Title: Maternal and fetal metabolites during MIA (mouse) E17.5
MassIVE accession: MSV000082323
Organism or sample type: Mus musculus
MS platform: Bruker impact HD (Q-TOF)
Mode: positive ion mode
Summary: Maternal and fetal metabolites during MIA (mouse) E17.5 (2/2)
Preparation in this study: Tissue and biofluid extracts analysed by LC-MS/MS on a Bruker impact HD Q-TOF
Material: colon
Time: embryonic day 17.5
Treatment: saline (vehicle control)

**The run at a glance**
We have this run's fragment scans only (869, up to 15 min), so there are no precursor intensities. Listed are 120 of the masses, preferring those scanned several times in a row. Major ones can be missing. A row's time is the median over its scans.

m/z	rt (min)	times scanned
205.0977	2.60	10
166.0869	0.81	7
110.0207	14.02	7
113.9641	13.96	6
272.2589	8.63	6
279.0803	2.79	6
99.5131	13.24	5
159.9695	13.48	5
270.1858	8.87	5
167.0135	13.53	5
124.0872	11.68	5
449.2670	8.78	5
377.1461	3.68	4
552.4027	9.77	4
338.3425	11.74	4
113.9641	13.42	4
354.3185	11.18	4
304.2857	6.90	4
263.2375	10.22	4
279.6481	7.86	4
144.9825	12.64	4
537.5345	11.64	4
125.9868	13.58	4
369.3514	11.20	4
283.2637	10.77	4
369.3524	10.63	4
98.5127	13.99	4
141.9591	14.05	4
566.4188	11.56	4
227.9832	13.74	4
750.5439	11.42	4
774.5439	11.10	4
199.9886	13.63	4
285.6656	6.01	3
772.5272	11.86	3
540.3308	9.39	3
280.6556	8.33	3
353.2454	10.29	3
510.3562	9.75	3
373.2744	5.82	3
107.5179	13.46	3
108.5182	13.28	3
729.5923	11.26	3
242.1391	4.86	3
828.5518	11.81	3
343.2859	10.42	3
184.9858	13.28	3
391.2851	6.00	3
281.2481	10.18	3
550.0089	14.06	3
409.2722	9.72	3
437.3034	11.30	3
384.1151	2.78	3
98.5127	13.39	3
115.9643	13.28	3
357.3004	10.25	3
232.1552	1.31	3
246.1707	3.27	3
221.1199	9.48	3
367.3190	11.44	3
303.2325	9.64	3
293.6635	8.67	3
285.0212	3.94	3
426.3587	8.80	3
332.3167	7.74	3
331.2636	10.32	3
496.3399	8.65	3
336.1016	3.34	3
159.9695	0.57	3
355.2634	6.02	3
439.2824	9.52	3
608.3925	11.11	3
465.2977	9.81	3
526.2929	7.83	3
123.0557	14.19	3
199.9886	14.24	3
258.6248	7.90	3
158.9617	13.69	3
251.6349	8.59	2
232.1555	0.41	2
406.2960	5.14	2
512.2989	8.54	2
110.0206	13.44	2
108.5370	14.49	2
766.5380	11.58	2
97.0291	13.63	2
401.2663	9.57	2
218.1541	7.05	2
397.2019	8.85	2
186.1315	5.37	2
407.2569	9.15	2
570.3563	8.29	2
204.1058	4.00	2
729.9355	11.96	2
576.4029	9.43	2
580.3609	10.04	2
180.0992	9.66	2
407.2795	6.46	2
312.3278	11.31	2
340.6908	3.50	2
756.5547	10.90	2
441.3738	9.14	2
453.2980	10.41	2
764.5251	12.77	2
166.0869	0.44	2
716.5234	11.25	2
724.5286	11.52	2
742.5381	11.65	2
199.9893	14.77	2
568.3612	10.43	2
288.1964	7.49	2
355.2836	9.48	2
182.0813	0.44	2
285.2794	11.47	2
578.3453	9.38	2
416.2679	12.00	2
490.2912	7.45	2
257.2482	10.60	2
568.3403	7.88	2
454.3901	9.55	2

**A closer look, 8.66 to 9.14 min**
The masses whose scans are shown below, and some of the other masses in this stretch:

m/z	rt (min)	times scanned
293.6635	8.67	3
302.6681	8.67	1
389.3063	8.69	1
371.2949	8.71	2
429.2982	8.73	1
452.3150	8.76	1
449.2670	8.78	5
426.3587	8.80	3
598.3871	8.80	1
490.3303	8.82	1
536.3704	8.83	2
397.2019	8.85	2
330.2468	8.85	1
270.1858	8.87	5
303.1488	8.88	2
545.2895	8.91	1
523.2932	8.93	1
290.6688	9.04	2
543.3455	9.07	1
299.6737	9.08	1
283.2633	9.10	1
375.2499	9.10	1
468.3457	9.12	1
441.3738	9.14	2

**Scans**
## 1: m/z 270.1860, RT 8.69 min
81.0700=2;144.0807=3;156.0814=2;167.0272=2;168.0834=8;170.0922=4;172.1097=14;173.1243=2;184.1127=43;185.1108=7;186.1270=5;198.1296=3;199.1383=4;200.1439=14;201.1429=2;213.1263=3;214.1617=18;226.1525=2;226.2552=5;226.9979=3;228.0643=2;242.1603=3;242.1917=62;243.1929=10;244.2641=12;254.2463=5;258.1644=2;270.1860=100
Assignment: Ion C18H24NO+, likely [M+H]+ of C18H23NO; structure open. A better scan would help confirm this.
Assigned peaks:
  144.0807 C10H10N+
  184.1127 C13H14N+ (loss of C5H10O)
  200.1439 C14H18N+ (loss of C4H6O)
  242.1917 C17H24N+ (loss of CO)
  270.1860 C18H24NO+ (precursor)

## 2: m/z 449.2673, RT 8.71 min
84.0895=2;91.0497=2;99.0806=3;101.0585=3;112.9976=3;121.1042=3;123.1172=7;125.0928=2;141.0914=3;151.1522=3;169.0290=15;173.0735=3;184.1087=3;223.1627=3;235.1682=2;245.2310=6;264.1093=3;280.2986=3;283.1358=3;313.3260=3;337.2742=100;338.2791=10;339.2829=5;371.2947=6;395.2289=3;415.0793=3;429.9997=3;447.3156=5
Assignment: [M+H]+ of C22H41O7P; a weak lead is CCCCCC=CCC=CCCCCCCCC(=O)OCC(O)COP(=O)(O)OC or something close to it.
Ranked candidates for C22H41O7P [M+H]+:
  CCCCCC=CCC=CCCCCCCCC(=O)OCC(O)COP(=O)(O)OC (0.35)
  CCCCCC=CCC=CCCCCCCCC(=O)OC(CO)COP(=O)(O)OC (in silico) (0.04)
  something else (0.61)
Assigned peaks:
  123.1172 C9H15+
  337.2742 C21H37O3+

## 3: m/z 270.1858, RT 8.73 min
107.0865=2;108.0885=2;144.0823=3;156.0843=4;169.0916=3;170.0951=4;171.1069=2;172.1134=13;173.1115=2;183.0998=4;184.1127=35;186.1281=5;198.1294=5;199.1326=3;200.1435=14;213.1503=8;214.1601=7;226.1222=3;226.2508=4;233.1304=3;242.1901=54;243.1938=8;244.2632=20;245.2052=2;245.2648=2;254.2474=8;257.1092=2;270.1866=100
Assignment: Ion C18H24NO+, likely [M+H]+ of C18H23NO; structure open. A better scan would help confirm this.
Assigned peaks:
  144.0823 C10H10N+
  172.1134 C12H14N+ (loss of C6H10O)
  184.1127 C13H14N+ (loss of C5H10O)
  186.1281 C13H16N+ (loss of C5H8O)
  198.1294 C14H16N+ (loss of C4H8O)
  200.1435 C14H18N+ (loss of C4H6O)
  214.1601 C15H20N+ (loss of C3H4O)
  242.1901 C17H24N+ (loss of CO)
  270.1866 C18H24NO+ (precursor)

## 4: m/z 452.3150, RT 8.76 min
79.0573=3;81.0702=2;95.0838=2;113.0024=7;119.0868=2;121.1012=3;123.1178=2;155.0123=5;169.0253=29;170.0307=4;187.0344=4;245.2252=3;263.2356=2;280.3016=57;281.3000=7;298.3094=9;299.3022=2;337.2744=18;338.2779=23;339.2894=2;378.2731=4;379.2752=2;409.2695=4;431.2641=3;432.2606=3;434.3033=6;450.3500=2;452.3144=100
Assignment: Ion formula probably C22H47NO6P+. This spectrum alone may not be enough to confirm it.
Assigned peaks:
  121.1012 C9H13+
  280.3016 C19H38N+
  337.2744 C21H37O3+
  339.2894 C21H39O3+
  434.3033 C22H45NO5P+ (loss of H2O)
  452.3144 C22H47NO6P+ (precursor)

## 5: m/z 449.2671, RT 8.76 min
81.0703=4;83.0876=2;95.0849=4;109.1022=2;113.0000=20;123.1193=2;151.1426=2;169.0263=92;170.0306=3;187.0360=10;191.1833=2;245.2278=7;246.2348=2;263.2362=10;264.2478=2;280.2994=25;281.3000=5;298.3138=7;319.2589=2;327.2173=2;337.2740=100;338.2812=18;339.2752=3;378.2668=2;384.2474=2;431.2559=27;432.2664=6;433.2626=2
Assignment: [M+H]+ of C22H41O7P; a weak lead is CCCCCC=CCC=CCCCCCCCC(=O)OCC(O)COP(=O)(O)OC or something close to it.
Ranked candidates for C22H41O7P [M+H]+:
  CCCCCC=CCC=CCCCCCCCC(=O)OCC(O)COP(=O)(O)OC (0.36)
  CCCCCC=CCC=CCCCCCCCC(=O)OC(CO)COP(=O)(O)OC (in silico) (0.04)
  something else (0.60)
Assigned peaks:
  81.0703 C6H9+
  95.0849 C7H11+
  113.0000 CH6O4P+
  169.0263 C4H10O5P+
  245.2278 C18H29+
  337.2740 C21H37O3+
  431.2559 C22H40O6P+ (loss of H2O)

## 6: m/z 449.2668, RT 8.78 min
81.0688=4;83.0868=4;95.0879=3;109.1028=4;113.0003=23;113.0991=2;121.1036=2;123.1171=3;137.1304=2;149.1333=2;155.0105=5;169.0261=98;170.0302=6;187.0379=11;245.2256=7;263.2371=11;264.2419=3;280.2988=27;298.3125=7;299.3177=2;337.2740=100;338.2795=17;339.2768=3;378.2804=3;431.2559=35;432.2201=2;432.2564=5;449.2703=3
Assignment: [M+H]+ of C22H41O7P; a weak lead is CCCCCC=CCC=CCCCCCCCC(=O)OCC(O)COP(=O)(O)OC or something close to it.
Ranked candidates for C22H41O7P [M+H]+:
  CCCCCC=CCC=CCCCCCCCC(=O)OCC(O)COP(=O)(O)OC (0.38)
  CCCCCC=CCC=CCCCCCCCC(=O)OC(CO)COP(=O)(O)OC (in silico) (0.05)
  something else (0.57)
Assigned peaks:
  113.0003 CH6O4P+
  155.0105 C3H8O5P+
  169.0261 C4H10O5P+
  187.0379 C4H12O6P+
  263.2371 C18H31O+
  337.2740 C21H37O3+
  431.2559 C22H40O6P+ (loss of H2O)
  449.2703 C22H42O7P+ (precursor)

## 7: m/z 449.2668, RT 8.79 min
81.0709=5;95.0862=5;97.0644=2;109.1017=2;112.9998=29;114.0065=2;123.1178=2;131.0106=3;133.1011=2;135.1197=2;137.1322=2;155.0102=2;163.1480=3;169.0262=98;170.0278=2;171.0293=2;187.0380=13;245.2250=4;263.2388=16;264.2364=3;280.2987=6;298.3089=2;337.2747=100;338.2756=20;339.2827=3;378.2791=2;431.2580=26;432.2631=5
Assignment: [M+H]+ of C22H41O7P; a weak lead is CCCCCC=CCC=CCCCCCCCC(=O)OCC(O)COP(=O)(O)OC or something close to it.
Ranked candidates for C22H41O7P [M+H]+:
  CCCCCC=CCC=CCCCCCCCC(=O)OCC(O)COP(=O)(O)OC (0.36)
  CCCCCC=CCC=CCCCCCCCC(=O)OC(CO)COP(=O)(O)OC (in silico) (0.04)
  something else (0.60)
Assigned peaks:
  81.0709 C6H9+
  95.0862 C7H11+
  112.9998 CH6O4P+
  169.0262 C4H10O5P+
  187.0380 C4H12O6P+
  263.2388 C18H31O+
  337.2747 C21H37O3+
  431.2580 C22H40O6P+ (loss of H2O)

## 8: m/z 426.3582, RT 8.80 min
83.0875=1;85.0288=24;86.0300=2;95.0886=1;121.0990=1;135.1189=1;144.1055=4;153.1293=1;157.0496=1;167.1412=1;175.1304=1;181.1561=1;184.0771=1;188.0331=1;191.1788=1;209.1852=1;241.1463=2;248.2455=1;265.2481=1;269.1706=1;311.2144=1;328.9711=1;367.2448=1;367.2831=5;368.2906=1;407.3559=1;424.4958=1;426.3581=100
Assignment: The ion is C25H48NO4+. A better scan would help confirm this.
Assigned peaks:
  85.0288 C4H5O2+
  426.3581 C25H48NO4+ (precursor)

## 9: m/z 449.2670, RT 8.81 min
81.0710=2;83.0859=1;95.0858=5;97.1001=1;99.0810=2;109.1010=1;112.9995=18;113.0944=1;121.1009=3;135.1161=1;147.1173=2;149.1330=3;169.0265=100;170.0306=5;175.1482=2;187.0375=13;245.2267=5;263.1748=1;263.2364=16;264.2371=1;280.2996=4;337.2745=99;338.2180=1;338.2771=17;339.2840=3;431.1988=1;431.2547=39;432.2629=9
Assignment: [M+H]+ of C22H41O7P; a weak lead is CCCCCC=CCC=CCCCCCCCC(=O)OCC(O)COP(=O)(O)OC or something close to it. Class: Glycerophospholipids.
Ranked candidates for C22H41O7P [M+H]+:
  CCCCCC=CCC=CCCCCCCCC(=O)OCC(O)COP(=O)(O)OC (0.36)
  CCCCCC=CCC=CCCCCCCCC(=O)OC(CO)COP(=O)(O)OC (in silico) (0.04)
  something else (0.60)
Assigned peaks:
  95.0858 C7H11+
  112.9995 CH6O4P+
  169.0265 C4H10O5P+
  187.0375 C4H12O6P+
  245.2267 C18H29+
  337.2745 C21H37O3+

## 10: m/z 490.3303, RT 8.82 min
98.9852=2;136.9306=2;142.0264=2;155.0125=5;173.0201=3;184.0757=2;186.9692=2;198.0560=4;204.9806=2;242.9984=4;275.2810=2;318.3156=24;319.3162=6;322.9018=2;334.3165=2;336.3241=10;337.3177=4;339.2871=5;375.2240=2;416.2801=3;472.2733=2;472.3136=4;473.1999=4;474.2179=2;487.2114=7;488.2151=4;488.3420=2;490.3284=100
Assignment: Ion formula probably C25H49NO6P+. A better scan would help confirm this.

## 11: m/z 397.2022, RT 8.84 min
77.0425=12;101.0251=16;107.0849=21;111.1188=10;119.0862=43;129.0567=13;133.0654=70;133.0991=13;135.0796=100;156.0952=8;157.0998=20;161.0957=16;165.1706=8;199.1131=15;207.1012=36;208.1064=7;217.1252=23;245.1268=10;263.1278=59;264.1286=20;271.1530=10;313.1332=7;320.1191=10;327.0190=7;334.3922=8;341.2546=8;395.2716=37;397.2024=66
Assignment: Ion formula probably C24H29O5+. A better scan would help confirm this.

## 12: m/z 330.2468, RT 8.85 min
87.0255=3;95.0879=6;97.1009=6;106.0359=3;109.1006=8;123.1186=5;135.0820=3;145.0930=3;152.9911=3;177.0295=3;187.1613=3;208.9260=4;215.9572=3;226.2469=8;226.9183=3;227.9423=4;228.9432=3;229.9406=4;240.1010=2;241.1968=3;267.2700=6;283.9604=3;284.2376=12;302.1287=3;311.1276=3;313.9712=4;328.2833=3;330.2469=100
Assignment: Ion formula probably C18H36NO2S+. A better scan would help confirm this.

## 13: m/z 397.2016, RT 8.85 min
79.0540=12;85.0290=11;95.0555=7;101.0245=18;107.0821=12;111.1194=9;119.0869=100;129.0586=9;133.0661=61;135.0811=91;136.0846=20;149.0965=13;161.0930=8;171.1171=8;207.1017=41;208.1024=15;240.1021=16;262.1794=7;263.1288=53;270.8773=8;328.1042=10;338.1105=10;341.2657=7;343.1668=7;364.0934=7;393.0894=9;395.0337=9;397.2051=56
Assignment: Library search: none. Formula: undetermined. By mass alone: 171.1171 C13H15+, 161.0930 C6H13N2O3+, 149.0965 C10H13O+, 135.0811 C9H11O+, 107.0821 C3H11N2O2+, 101.0245 C4H5O3+, 85.0290 C4H5O2+, 79.0540 C6H7+.

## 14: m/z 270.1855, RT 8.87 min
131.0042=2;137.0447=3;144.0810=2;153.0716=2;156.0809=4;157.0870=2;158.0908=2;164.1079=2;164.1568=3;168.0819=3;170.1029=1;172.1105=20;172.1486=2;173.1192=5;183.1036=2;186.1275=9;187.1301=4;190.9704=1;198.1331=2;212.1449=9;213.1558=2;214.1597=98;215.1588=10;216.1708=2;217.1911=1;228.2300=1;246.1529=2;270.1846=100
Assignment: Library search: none. Formula candidates: C18H24NO+, score 0.82. The first would be C18H23NO as [M+H]+. If C18H24NO+: assigned product ions: 214.1597 C15H20N+, 212.1449 C15H18N+, 186.1275 C13H16N+.

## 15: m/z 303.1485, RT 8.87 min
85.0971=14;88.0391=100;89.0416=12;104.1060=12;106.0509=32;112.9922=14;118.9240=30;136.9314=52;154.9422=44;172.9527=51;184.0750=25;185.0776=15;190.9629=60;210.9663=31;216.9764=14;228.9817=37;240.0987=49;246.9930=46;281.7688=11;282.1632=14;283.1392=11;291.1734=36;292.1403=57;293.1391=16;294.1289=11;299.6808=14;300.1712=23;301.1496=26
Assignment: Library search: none. Formula: undetermined. By mass alone: 106.0509 C3H8NO3+, 88.0391 C3H6NO2+.

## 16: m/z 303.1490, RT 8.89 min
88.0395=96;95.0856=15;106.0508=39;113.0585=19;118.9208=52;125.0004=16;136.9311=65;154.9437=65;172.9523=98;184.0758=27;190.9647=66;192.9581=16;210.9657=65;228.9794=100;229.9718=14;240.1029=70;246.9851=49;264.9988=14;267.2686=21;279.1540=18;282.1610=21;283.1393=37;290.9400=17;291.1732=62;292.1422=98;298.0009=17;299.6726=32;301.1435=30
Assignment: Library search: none. Formula: undetermined. By mass alone: 106.0508 C3H8NO3+, 95.0856 C7H11+, 88.0395 C3H6NO2+.

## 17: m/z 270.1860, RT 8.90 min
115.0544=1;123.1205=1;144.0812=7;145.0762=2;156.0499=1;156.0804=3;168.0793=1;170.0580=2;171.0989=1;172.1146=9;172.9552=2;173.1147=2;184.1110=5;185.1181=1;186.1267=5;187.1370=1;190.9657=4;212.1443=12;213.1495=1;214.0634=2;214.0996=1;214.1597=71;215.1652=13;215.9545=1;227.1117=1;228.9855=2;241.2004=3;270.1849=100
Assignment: Ion C18H24NO+, likely [M+H]+ of C18H23NO; structure open. A better scan would help confirm this.
Assigned peaks:
  144.0812 C10H10N+
  212.1443 C15H18N+ (loss of C3H6O)
  214.1597 C15H20N+ (loss of C3H4O)
  270.1849 C18H24NO+ (precursor)

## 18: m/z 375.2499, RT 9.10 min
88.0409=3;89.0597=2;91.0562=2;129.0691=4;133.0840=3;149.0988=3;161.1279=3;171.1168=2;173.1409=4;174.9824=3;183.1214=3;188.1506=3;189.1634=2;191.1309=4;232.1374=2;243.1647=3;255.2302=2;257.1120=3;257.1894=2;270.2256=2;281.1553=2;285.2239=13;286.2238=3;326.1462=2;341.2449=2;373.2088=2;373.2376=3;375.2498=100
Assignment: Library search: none. Formula: undetermined. By mass alone: 171.1168 C13H15+, 89.0597 C4H9O2+. Commonly read as 89.0597 (polyethylene glycol unit), though other structures fit.

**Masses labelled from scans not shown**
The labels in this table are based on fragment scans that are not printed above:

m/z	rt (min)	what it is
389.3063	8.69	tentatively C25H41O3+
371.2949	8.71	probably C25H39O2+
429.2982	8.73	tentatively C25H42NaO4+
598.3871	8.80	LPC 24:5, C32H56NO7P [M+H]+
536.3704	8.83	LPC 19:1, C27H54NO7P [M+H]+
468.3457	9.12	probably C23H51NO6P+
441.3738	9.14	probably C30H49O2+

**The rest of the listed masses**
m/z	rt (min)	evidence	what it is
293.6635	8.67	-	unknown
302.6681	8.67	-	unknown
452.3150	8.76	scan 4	tentatively C22H47NO6P+
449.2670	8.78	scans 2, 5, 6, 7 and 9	tentatively CCCCCC=CCC=CCCCCCCCC(=O)OCC(O)COP(=O)(O)OC or an isomer, C22H41O7P [M+H]+
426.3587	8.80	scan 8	probably C25H48NO4+
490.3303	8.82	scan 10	tentatively C25H49NO6P+
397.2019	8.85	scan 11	tentatively C24H29O5+
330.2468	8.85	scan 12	tentatively C18H36NO2S+
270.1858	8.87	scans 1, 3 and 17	probably C18H23NO [M+H]+
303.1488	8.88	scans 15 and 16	unknown
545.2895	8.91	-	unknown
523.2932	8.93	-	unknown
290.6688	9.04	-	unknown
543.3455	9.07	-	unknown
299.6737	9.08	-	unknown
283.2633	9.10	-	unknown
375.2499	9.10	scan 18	unknown